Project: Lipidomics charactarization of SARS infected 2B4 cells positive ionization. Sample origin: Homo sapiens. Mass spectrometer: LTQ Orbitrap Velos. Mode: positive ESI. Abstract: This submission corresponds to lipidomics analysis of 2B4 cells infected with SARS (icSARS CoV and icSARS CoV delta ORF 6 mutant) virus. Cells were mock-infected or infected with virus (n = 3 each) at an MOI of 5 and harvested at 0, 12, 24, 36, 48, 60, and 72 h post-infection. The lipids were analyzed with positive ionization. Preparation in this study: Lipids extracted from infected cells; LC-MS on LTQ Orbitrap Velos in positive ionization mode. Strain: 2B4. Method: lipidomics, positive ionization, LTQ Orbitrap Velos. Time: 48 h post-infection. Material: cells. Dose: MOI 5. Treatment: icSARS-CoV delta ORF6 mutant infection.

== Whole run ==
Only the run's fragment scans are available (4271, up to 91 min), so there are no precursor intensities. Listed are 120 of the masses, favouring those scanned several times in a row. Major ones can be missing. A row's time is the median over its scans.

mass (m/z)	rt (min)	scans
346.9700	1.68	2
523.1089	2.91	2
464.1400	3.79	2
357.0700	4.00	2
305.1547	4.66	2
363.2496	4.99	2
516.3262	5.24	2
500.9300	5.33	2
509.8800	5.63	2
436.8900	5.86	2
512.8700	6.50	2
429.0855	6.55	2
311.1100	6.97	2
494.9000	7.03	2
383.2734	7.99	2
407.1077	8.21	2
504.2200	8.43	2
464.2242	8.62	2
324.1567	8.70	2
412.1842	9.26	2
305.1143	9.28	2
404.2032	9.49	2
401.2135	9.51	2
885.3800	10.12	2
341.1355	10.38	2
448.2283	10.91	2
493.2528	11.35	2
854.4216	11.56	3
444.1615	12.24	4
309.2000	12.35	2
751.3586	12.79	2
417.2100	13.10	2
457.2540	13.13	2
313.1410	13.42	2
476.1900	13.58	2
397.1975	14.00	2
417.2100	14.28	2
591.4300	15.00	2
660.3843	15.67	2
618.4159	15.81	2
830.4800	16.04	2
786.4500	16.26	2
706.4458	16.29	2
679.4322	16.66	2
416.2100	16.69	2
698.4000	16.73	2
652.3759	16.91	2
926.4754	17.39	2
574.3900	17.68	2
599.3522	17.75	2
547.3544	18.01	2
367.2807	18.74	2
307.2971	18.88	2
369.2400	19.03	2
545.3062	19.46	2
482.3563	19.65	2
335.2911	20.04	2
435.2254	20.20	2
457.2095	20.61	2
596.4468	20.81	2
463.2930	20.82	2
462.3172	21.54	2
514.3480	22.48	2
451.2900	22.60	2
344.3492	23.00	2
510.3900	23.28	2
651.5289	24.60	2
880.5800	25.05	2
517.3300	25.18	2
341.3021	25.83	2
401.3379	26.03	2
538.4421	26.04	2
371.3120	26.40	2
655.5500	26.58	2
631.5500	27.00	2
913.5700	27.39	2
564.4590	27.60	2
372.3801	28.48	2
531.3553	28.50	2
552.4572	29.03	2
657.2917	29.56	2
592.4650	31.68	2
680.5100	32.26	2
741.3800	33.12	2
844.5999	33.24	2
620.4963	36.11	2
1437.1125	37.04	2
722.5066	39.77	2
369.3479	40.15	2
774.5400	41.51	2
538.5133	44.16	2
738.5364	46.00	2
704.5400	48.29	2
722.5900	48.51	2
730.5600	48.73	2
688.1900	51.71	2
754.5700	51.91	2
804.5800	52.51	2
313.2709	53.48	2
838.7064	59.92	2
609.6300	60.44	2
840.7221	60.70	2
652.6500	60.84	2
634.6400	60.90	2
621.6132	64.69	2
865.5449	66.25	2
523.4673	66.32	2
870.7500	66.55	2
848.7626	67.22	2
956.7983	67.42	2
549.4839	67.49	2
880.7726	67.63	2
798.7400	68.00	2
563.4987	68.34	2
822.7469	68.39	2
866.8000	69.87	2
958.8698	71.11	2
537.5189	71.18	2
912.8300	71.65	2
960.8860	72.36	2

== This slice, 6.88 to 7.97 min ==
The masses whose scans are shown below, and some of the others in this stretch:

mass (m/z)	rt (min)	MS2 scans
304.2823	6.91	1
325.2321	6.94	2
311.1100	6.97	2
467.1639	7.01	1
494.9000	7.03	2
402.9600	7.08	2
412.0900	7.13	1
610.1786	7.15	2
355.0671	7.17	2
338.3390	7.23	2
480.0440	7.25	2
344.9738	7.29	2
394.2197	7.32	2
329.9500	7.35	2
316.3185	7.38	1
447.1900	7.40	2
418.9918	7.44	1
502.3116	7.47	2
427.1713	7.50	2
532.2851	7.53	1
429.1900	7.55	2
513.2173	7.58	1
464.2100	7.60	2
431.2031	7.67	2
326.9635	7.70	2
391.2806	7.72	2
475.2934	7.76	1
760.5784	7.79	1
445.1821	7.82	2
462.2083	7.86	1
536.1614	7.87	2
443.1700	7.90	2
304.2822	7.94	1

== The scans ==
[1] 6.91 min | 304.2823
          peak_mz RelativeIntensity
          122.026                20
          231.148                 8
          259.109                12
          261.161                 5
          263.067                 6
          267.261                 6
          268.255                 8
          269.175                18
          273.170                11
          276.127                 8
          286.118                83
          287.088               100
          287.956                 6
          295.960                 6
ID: Composition C17H38NO3+; not identified further. This scan alone may not settle the call. Much of the strong signal is not assigned to this ion.

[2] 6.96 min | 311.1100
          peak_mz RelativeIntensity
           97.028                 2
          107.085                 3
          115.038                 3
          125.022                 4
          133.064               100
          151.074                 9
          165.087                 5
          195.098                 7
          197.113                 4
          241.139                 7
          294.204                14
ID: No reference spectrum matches. Ranked ion formulas (unconfirmed): C15H19O7+, score 0.87. If right, neutral C15H18O7, [M+H]+. Under C15H19O7+: fragments: 151.074 C9H11O2+, 133.064 C9H9O+.

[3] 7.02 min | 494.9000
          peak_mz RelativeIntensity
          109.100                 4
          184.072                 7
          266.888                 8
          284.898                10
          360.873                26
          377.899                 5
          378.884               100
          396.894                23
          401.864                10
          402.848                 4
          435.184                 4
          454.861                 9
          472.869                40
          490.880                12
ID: Likely inorganic or metal-containing ion.

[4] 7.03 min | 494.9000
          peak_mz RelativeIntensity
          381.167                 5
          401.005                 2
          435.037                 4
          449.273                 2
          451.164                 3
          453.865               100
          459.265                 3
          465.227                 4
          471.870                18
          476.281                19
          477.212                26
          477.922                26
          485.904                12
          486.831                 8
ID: Likely inorganic or metal-containing ion. This scan alone may not settle the call.

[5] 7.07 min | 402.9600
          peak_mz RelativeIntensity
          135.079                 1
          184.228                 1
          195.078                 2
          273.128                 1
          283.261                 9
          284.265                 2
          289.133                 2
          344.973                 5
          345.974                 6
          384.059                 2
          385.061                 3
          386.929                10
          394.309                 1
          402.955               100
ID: Likely inorganic or metal-containing ion. This scan alone may not settle the call.

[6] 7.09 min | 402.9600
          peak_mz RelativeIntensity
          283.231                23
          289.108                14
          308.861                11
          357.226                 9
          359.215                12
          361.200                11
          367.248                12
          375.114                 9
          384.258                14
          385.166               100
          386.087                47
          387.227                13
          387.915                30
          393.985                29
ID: Likely inorganic or metal-containing ion. This scan alone may not settle the call.

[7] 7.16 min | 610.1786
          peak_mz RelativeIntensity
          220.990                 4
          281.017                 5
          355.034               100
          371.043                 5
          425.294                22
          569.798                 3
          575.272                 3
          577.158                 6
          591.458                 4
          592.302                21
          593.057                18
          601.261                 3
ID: Likely siloxane background ion. This scan alone may not settle the call.

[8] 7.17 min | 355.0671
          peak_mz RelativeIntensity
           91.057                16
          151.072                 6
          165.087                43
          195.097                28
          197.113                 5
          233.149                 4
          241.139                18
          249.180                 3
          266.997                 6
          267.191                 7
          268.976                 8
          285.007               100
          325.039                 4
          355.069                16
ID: Likely siloxane background ion.

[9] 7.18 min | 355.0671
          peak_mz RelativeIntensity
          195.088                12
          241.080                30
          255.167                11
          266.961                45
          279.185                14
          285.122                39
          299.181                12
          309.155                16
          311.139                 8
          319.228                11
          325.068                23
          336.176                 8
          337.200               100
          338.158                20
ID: Likely siloxane background ion. This scan alone may not settle the call.

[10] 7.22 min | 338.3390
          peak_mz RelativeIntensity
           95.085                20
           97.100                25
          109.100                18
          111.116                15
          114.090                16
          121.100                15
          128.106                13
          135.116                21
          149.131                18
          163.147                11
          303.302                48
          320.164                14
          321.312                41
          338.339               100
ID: Likely formula C22H43NO ([M+H]+, ion C22H44NO+). Class: Fatty Acyls.
Fragment ions: 95.085 C7H11+; 97.100 C7H13+; 109.100 C8H13+; 111.116 C8H15+; 114.090 C6H12NO+; 121.100 C9H13+; 128.106 C7H14NO+; 135.116 C10H15+; 149.131 C11H17+; 163.147 C12H19+; 303.302 C22H39+ (H2O + NH3 lost); 321.312 C22H41O+ (NH3 lost); 338.339 C22H44NO+ (precursor)

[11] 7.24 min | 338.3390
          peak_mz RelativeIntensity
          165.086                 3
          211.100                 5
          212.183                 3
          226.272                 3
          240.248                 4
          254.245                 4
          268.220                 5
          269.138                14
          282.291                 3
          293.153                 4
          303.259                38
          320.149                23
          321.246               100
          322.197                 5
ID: Composition C22H44NO+; not identified further. This scan alone may not settle the call. Much of the strong signal is not assigned to this ion.

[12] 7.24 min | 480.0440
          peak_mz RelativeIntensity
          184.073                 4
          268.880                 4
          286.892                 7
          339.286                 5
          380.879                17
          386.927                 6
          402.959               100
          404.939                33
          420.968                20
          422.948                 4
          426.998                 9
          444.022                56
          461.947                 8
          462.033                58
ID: Likely inorganic or metal-containing ion.

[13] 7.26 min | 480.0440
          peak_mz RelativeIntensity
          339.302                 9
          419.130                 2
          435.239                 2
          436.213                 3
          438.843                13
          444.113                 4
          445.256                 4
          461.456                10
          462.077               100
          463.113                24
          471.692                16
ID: Likely inorganic or metal-containing ion. This scan alone may not settle the call.

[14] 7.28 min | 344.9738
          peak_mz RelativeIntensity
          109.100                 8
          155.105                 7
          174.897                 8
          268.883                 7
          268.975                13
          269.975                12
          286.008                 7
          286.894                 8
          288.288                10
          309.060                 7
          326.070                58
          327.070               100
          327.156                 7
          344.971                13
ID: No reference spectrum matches. No formula scored well. By mass alone: 109.100 C8H13+.

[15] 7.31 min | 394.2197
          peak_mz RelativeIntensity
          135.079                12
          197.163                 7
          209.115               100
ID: Best structure, with high confidence: Bisphenol A bis(2,3-dihydroxypropyl) ether, CC(C)(c1ccc(OCC(O)CO)cc1)c1ccc(OCC(O)CO)cc1 (C21H28O6, [M+NH4]+). Class: Benzene and substituted derivatives.
Structure candidates for C21H28O6 [M+NH4]+, most likely first: 0.96 Bisphenol A bis(2,3-dihydroxypropyl) ether, CC(C)(c1ccc(OCC(O)CO)cc1)c1ccc(OCC(O)CO)cc1; 0.04 not listed
Fragment ions: 135.079 C9H11O+; 209.115 C12H17O3+ (piece *C(C)(C)c1ccc(OCC(O)CO)cc1)

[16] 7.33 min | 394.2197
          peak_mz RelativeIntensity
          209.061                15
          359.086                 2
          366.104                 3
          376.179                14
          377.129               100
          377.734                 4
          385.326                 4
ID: Composition C21H32NO6+; not identified further. This scan alone may not settle the call. Much of the strong signal is not assigned to this ion.

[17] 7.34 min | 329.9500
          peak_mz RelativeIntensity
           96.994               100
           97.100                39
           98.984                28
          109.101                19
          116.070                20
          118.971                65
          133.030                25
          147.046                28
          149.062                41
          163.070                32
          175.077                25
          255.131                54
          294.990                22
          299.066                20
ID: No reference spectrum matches. No formula scored well. By mass alone: 116.070 C5H10NO2+, 109.101 C8H13+, 97.100 C7H13+.

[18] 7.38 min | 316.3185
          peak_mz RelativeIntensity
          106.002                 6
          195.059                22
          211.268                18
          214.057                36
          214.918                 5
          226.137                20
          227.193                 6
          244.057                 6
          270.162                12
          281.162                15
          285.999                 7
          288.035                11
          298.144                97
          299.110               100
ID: Best ion formula, uncertain: C19H42NO2+. Much of the strong signal is not assigned to this ion.

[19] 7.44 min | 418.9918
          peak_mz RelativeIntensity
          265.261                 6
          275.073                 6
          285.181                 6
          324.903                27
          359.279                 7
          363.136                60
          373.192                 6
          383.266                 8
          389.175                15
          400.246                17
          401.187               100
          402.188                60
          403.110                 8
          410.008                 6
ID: Likely inorganic or metal-containing ion. This scan alone may not settle the call.

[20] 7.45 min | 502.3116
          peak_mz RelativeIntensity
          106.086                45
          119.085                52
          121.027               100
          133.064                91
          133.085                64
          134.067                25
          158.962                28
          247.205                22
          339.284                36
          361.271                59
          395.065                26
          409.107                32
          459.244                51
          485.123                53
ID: Best ion formula, uncertain: C29H44NO6+.
Fragment ions: 106.086 C4H12NO2+; 119.085 C9H11+; 121.027 C7H5O2+; 133.064 C9H9O+; 247.205 C17H27O+; 361.271 C23H37O3+

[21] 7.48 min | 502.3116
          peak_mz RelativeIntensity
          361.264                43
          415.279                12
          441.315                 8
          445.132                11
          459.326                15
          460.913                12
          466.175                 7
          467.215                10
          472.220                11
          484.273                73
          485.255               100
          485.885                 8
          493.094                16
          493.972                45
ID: Best ion formula, uncertain: C29H44NO6+. This scan alone may not settle the call. Much of the strong signal is not assigned to this ion.

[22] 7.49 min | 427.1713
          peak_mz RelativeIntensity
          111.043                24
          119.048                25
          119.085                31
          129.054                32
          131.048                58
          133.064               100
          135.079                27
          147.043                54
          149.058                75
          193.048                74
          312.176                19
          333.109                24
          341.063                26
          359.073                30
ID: Best ion formula, uncertain: C24H27O7+. Another ion of the same compound would help confirm this.
Fragment ions: 111.043 C6H7O2+; 119.048 C8H7O+; 119.085 C9H11+; 129.054 C6H9O3+; 131.048 C9H7O+; 133.064 C9H9O+; 135.079 C9H11O+; 147.043 C9H7O2+; 149.058 C9H9O2+; 193.048 C10H9O4+; 333.109 C21H17O4+; 341.063 C18H13O7+ (C6H14 lost)

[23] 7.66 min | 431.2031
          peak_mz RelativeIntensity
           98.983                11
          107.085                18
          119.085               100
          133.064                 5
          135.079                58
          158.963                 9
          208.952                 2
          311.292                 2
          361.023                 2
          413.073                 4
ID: Composition C24H31O7+; not identified further.
Fragment ions: 107.085 C8H11+; 119.085 C9H11+; 133.064 C9H9O+; 135.079 C9H11O+

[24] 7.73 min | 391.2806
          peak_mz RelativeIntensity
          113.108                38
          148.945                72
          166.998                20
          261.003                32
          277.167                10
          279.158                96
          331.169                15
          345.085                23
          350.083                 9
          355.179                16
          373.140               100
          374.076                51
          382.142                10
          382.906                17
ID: Best ion formula, uncertain: C24H39O4+. Much of the strong signal is not assigned to this ion.

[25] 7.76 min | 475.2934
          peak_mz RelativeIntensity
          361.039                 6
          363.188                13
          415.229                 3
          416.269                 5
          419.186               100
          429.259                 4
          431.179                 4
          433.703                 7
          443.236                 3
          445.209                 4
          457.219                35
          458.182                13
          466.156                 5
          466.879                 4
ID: Best ion formula, uncertain: C28H44O4P+. This scan alone may not settle the call. Much of the strong signal is not assigned to this ion.

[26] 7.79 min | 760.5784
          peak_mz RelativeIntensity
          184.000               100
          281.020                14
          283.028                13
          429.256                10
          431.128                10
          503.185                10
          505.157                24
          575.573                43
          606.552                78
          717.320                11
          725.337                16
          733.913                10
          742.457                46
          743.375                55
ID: Composition C42H83NO8P+; not identified further. Class: Glycerophospholipids.
Fragment ions: 184.000 C3H7NO6P+; 575.573 C39H75O2+; 606.552 C35H77NO4P+

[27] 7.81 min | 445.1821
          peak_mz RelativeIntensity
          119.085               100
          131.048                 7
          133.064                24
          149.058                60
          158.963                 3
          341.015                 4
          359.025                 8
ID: Composition C24H29O8+; not identified further.
Fragment ions: 119.085 C9H11+; 131.048 C9H7O+; 133.064 C9H9O+; 149.058 C9H9O2+

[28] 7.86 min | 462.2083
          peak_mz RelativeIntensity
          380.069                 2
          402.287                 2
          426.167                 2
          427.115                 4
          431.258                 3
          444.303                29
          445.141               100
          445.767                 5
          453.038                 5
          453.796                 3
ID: Composition C24H32NO8+; not identified further. Another ion of the same compound would help confirm this. Much of the strong signal is not assigned to this ion.

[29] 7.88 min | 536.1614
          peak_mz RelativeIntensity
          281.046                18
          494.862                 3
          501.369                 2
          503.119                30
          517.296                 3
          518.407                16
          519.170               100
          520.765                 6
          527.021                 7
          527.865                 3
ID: Likely siloxane background ion. This scan alone may not settle the call.

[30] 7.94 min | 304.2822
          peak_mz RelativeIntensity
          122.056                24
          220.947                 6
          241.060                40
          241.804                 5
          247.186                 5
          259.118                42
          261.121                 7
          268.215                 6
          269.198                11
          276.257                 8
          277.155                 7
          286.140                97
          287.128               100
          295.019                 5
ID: Composition C17H38NO3+; not identified further. This scan alone may not settle the call. Much of the strong signal is not assigned to this ion.

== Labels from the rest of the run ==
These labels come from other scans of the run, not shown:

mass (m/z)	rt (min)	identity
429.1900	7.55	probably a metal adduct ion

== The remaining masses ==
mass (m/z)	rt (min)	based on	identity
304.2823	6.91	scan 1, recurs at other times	probably C17H38NO3+ (the spectrum may be mixed) (perhaps background, or a peak's tail)
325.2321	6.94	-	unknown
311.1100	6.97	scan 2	unknown
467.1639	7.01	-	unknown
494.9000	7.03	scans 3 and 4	probably an inorganic or metal-containing ion
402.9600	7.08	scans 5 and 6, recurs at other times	probably an inorganic or metal-containing ion (perhaps background, or a peak's tail)
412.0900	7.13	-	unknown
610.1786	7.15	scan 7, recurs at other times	probably a siloxane background ion (perhaps background, or a peak's tail)
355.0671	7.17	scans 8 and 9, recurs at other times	probably a siloxane background ion (perhaps background, or a peak's tail)
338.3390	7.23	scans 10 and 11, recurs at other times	probably C22H43NO [M+H]+ (perhaps background, or a peak's tail)
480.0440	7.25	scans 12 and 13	probably an inorganic or metal-containing ion
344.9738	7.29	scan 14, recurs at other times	unknown (perhaps background, or a peak's tail)
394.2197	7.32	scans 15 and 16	Bisphenol A bis(2,3-dihydroxypropyl) ether, C21H28O6 [M+NH4]+, usually a lab contaminant
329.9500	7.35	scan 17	unknown
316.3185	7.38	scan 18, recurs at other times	tentatively C19H42NO2+ (the spectrum may be mixed) (perhaps background, or a peak's tail)
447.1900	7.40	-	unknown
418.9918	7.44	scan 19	probably an inorganic or metal-containing ion
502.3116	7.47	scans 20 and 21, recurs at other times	tentatively C29H44NO6+ (perhaps background, or a peak's tail)
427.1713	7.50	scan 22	tentatively C24H27O7+
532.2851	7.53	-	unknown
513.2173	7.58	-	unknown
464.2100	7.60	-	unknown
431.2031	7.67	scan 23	C24H31O7+
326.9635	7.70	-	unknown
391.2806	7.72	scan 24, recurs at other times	tentatively C24H39O4+ (the spectrum may be mixed) (perhaps background, or a peak's tail)
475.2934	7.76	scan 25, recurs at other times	tentatively C28H44O4P+ (the spectrum may be mixed) (perhaps background, or a peak's tail)
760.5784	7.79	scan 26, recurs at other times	C42H83NO8P+ (perhaps background, or a peak's tail)
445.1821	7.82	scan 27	C24H29O8+
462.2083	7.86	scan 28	probably C24H32NO8+ (the spectrum may be mixed)
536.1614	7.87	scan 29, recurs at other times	probably a siloxane background ion (perhaps background, or a peak's tail)
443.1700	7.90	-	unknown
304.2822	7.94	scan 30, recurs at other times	probably C17H38NO3+ (the spectrum may be mixed) (perhaps background, or a peak's tail)